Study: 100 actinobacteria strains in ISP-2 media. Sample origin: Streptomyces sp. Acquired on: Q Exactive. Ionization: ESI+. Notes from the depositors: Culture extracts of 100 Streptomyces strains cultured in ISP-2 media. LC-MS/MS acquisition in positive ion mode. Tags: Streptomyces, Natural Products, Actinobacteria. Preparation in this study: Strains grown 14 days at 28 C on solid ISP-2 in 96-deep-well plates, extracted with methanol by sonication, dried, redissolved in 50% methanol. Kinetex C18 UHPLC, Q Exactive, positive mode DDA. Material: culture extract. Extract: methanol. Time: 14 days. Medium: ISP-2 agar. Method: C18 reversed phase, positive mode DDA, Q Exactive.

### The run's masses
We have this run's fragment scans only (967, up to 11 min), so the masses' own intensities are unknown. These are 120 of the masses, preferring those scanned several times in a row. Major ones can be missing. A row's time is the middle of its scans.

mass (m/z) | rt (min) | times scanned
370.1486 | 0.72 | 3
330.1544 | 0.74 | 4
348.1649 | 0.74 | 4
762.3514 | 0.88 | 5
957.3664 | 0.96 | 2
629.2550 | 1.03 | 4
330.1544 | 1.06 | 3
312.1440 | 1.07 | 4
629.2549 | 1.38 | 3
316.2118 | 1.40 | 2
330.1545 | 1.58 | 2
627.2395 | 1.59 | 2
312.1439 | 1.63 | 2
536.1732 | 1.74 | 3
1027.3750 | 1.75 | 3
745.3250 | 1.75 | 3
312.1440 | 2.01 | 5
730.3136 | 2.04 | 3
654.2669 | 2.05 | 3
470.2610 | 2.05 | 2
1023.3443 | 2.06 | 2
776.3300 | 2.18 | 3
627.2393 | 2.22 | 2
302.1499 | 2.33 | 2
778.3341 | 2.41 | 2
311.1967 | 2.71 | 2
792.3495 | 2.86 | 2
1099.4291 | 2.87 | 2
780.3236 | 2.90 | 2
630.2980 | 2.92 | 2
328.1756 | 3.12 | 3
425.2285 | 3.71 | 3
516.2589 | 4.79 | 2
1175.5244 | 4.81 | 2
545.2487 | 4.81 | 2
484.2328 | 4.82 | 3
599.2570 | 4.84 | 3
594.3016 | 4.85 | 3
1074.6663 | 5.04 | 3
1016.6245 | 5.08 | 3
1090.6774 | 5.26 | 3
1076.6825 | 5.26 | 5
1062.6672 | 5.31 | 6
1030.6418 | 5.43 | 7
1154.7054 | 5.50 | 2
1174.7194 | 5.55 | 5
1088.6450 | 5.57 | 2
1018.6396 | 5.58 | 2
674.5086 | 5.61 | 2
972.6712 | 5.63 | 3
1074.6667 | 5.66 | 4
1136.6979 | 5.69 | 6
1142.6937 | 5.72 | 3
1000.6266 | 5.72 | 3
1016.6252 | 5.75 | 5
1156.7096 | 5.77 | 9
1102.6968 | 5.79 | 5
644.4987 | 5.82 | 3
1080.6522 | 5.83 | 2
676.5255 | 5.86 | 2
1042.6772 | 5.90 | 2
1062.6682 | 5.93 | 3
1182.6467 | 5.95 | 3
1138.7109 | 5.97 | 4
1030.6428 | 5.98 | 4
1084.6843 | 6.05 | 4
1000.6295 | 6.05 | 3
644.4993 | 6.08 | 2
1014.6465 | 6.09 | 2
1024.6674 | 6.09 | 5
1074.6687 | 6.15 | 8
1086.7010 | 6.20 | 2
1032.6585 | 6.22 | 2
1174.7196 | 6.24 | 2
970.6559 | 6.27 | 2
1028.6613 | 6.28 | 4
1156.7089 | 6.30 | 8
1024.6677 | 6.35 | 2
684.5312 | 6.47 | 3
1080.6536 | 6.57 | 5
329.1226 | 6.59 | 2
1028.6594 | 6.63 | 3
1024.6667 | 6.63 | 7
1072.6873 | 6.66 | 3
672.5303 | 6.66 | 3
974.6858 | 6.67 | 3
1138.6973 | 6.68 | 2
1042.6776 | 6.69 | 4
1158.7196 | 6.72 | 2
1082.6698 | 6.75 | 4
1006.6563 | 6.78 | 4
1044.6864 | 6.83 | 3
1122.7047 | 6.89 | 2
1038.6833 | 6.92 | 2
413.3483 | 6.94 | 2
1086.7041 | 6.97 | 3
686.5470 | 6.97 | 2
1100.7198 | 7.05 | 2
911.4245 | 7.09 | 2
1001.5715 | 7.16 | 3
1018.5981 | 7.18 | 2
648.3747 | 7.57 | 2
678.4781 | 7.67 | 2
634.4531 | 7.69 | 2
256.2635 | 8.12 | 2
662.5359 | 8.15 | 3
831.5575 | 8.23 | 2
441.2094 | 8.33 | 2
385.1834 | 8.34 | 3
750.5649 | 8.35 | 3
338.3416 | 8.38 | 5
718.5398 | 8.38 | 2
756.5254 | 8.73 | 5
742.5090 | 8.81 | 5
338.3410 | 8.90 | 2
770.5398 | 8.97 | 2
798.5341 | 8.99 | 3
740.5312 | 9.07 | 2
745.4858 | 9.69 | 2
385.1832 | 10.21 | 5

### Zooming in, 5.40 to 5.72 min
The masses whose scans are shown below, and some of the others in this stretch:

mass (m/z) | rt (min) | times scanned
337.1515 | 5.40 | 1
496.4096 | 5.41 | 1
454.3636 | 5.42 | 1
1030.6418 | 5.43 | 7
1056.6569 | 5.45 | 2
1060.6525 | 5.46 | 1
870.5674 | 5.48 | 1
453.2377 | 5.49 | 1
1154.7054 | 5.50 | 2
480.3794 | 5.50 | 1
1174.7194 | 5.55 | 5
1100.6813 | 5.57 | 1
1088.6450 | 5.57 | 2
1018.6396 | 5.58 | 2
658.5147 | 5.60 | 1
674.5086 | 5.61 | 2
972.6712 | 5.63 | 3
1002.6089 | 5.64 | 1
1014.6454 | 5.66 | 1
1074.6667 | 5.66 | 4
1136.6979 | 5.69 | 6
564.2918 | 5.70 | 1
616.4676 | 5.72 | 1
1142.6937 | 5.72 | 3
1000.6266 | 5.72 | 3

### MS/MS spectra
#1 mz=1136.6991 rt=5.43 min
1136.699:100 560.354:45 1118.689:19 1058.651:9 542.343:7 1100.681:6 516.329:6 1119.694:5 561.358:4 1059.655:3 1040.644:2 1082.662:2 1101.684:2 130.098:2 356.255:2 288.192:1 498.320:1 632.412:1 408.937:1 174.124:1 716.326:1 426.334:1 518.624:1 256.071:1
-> Tentative composition C63H98N3O15+. This ion alone may not settle the call.

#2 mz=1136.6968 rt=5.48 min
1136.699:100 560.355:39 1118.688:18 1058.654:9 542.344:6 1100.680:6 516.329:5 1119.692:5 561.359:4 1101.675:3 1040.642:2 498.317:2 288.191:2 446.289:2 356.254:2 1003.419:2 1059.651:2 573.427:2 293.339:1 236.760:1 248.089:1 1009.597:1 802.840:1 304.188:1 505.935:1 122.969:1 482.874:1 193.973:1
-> Mass differences fit H2O to 1118.688, 2 H2O to 1100.680, C6H6 to 1058.654.

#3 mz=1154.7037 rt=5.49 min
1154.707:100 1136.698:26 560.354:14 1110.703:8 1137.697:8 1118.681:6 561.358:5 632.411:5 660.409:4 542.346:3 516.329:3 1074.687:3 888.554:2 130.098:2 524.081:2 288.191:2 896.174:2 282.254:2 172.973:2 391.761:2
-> Tentative composition C63H100N3O16+.

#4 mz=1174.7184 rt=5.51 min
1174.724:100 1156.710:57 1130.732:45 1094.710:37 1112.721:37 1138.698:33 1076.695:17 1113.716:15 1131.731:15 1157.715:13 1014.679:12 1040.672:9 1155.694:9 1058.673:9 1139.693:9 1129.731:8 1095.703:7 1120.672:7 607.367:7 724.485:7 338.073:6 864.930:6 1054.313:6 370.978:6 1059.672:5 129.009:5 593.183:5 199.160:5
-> Mass differences fit H2O to 1156.710, 2 H2O to 1138.698, CO2 to 1130.732.

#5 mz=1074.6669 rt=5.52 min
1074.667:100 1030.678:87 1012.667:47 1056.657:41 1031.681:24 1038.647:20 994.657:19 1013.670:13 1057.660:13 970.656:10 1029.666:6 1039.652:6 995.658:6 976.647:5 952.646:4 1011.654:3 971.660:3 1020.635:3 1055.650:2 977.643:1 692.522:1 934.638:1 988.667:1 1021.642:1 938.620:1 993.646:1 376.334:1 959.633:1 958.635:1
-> Tentative composition C54H96N3O18+. Estimated probability 0.61.
Annotated peaks:
  1074.667 precursor
  1056.657 C54H94N3O17+ (loss of H2O)
  1038.647 C54H92N3O16+ (loss of 2 H2O)
  1030.678 C53H96N3O16+ (loss of CO2)
  1012.667 C53H94N3O15+ (loss of CH2O3)
  994.657 C53H92N3O14+ (loss of CH4O4)
  976.647 C53H90N3O13+
  970.656 C51H92N3O14+
  952.646 C51H90N3O13+

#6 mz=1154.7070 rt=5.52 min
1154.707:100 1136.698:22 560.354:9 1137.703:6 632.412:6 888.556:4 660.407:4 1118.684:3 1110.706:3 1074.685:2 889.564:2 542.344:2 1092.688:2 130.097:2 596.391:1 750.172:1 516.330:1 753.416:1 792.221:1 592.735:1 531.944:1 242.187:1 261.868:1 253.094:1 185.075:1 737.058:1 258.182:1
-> Tentative composition C63H100N3O16+. Estimated probability 0.54.
Annotated peaks:
  1154.707 precursor
  1136.698 C63H98N3O15+ (loss of H2O)
  1118.684 C63H96N3O14+ (loss of 2 H2O)
  888.556 C48H78N3O12+
  753.416 C38H61N2O13+
  258.182 C12H24N3O3+
  242.187 C12H24N3O2+
  130.097 C5H12N3O+

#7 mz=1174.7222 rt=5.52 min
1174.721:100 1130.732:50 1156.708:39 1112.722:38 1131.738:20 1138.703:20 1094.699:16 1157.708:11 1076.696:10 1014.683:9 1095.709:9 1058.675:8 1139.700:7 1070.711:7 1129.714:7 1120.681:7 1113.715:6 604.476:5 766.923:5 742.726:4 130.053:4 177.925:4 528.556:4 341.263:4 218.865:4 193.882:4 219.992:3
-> Mass differences fit H2O to 1156.708, 2 H2O to 1138.703, CO2 to 1130.732.

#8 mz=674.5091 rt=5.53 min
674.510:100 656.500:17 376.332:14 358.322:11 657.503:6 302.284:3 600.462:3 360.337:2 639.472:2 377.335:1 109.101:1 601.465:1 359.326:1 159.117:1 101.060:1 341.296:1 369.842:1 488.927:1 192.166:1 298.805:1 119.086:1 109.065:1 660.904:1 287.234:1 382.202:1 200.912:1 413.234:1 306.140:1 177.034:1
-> C39H68N3O6+; most likely C39H67N3O6 as [M+H]+. No structure assigned. Estimated probability 0.71.
Annotated peaks:
  674.510 precursor
  656.500 C39H66N3O5+ (loss of H2O)
  639.472 C39H63N2O5+ (loss of H2O + NH3)
  600.462 C37H62NO5+ (loss of C2H6N2O)
  376.332 C23H42N3O+
  360.337 C23H42N3+
  358.322 C23H40N3+
  341.296 C23H37N2+
  302.284 C21H36N+
  287.234 C15H31N2O3+
  159.117 C12H15+
  119.086 C9H11+
  109.101 C8H13+
  109.065 C7H9O+
  101.060 C5H9O2+
Chance of each structure for C39H67N3O6 [M+H]+:
  CCC1C=CCCC2(CC3CCC4C(C(=O)OCCCCCCCCCCCCCCCC(=O)OC)C5(CCCC(C)O5)NC(N2)N34)O1 11%
  C=C(C=CC=C(CO)C1CCC2(C(CCCO)C(=C(C)C=O)CCC2(O)CCNC)C1O)CCC=C(C)CNC(CCNC)CCOC 4%
  CCC1C=CCCC2(CC3CCC4C(C(=O)OCCCCCCCCCCCCCCCC(O)C[O-])C5(CCCC(C)O5)NC(=[N+]34)N2)O1 (in silico) 3%
  not listed 82%

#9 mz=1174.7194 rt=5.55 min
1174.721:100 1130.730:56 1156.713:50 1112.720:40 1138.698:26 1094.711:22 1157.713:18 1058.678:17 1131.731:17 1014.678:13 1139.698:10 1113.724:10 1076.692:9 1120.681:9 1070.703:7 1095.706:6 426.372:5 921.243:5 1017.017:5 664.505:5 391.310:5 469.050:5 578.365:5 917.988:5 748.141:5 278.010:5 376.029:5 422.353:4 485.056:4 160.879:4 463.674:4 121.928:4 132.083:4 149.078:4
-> Mass differences fit H2O to 1156.713, 2 H2O to 1138.698, CO2 to 1130.730.

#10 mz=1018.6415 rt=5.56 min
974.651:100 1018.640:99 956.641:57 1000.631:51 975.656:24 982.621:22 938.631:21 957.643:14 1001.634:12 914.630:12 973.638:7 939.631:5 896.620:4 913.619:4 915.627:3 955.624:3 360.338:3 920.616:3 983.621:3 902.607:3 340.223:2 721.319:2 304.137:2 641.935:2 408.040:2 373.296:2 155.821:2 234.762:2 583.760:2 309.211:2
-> Mass differences fit H2O to 1000.631, 2 H2O to 982.621, CO2 to 974.651.

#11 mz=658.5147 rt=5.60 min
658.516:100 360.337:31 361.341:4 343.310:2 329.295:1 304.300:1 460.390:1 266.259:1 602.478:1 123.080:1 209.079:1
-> Tentative composition C39H68N3O5+. Estimated probability 0.51.
Annotated peaks:
  658.516 precursor
  360.337 C23H42N3+
  343.310 C23H39N2+

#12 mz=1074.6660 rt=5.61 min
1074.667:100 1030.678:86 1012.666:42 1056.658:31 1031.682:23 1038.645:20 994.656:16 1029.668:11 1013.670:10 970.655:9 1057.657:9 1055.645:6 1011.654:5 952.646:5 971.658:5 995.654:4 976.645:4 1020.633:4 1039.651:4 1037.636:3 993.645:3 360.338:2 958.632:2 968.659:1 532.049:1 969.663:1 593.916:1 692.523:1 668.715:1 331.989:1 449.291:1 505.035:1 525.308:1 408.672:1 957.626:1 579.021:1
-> Tentative composition C54H96N3O18+. Estimated probability 0.61.
Annotated peaks:
  1074.667 precursor
  1056.658 C54H94N3O17+ (loss of H2O)
  1038.645 C54H92N3O16+ (loss of 2 H2O)
  1030.678 C53H96N3O16+ (loss of CO2)
  1029.668 C53H95N3O16+•
  1020.633 C54H90N3O15+ (loss of 3 H2O)
  1012.666 C53H94N3O15+ (loss of CH2O3)
  994.656 C53H92N3O14+ (loss of CH4O4)
  976.645 C53H90N3O13+
  970.655 C51H92N3O14+
  952.646 C51H90N3O13+

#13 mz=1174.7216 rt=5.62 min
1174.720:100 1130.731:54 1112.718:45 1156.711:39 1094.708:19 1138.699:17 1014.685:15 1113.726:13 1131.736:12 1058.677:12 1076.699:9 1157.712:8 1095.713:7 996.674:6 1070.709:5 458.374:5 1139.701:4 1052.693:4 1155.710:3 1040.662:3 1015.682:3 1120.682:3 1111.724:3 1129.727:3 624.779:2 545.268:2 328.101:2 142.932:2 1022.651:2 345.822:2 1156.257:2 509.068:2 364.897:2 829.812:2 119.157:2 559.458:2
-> Mass differences fit H2O to 1156.711, 2 H2O to 1138.699, CO2 to 1130.731.

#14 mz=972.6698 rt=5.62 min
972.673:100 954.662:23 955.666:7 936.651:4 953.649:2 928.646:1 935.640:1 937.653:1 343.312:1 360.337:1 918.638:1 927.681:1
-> C51H94N3O14+; most likely C51H93N3O14 as [M+H]+. No structure assigned. Estimated probability 0.85.
Annotated peaks:
  972.673 precursor
  954.662 C51H92N3O13+ (loss of H2O)
  936.651 C51H90N3O12+ (loss of 2 H2O)
  928.646 C49H90N3O13+ (loss of C2H4O)
Chance of each structure for C51H93N3O14 [M+H]+:
  CNC(=N)NCCCC=CCCCC(C)CC(C)C1OC(=O)C=CC(C)C(O)CC(O)C(C)C(O)CCC(C)C(O)CC2(O)OC(CC(O)CC(O)CC(O)C(C)C(O)C=CC1C)CC(O)C2O 11%
  not listed 89%

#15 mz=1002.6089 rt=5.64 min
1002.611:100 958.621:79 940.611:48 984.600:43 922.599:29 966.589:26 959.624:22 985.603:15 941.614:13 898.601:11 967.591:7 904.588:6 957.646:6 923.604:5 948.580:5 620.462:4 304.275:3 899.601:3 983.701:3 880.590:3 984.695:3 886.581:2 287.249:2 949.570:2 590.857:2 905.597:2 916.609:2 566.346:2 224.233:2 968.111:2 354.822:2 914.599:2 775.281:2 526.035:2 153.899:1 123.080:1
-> Mass differences fit H2O to 984.600, 2 H2O to 966.589, CO2 to 958.621.

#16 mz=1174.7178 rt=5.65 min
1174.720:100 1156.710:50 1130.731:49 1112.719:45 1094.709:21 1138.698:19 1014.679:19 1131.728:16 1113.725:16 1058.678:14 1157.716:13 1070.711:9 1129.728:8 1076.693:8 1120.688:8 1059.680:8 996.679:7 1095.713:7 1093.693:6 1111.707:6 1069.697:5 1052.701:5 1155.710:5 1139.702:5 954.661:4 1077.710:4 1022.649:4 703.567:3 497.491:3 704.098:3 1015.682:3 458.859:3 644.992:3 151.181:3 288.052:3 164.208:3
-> Mass differences fit H2O to 1156.710, 2 H2O to 1138.698, CO2 to 1130.731, 3 H2O to 1120.688.

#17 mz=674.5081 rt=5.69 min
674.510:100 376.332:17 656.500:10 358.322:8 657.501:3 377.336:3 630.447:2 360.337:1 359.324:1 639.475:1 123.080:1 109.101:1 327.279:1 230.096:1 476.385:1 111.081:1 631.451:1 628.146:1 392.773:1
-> C39H68N3O6+; most likely C39H67N3O6 as [M+H]+. No structure assigned. Estimated probability 0.72.
Annotated peaks:
  674.510 precursor
  656.500 C39H66N3O5+ (loss of H2O)
  639.475 C39H63N2O5+ (loss of H2O + NH3)
  630.447 C36H60N3O6+ (loss of C3H8)
  476.385 C28H50N3O3+
  376.332 C23H42N3O+
  360.337 C23H42N3+
  358.322 C23H40N3+
  327.279 C22H35N2+
  230.096 C17H12N+
  123.080 C8H11O+
  109.101 C8H13+
Chance of each structure for C39H67N3O6 [M+H]+:
  CCC1C=CCCC2(CC3CCC4C(C(=O)OCCCCCCCCCCCCCCCC(=O)OC)C5(CCCC(C)O5)NC(N2)N34)O1 11%
  C=C(C=CC=C(CO)C1CCC2(C(CCCO)C(=C(C)C=O)CCC2(O)CCNC)C1O)CCC=C(C)CNC(CCNC)CCOC 4%
  CCC1C=CCCC2(CC3CCC4C(C(=O)OCCCCCCCCCCCCCCCC(O)C[O-])C5(CCCC(C)O5)NC(=[N+]34)N2)O1 (in silico) 3%
  not listed 82%

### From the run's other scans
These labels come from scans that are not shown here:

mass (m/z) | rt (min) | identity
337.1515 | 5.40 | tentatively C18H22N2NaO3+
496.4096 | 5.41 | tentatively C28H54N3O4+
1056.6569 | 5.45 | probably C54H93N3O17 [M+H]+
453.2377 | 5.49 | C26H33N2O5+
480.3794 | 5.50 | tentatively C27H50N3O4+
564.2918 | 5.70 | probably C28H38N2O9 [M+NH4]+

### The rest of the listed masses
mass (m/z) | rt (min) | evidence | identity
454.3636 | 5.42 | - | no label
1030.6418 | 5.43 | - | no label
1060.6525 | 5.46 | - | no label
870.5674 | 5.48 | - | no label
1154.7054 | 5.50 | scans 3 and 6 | tentatively C63H100N3O16+
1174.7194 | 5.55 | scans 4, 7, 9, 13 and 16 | no label
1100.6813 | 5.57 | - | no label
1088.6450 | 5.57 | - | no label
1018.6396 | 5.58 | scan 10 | no label
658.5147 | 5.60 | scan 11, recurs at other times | tentatively C39H68N3O5+ (perhaps background, or a peak's tail)
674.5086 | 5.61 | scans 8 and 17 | probably C39H67N3O6 [M+H]+
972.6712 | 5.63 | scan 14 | probably C51H93N3O14 [M+H]+
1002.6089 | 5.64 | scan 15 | no label
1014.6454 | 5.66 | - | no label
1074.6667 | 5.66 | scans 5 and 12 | tentatively C54H96N3O18+
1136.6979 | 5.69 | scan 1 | tentatively C63H98N3O15+
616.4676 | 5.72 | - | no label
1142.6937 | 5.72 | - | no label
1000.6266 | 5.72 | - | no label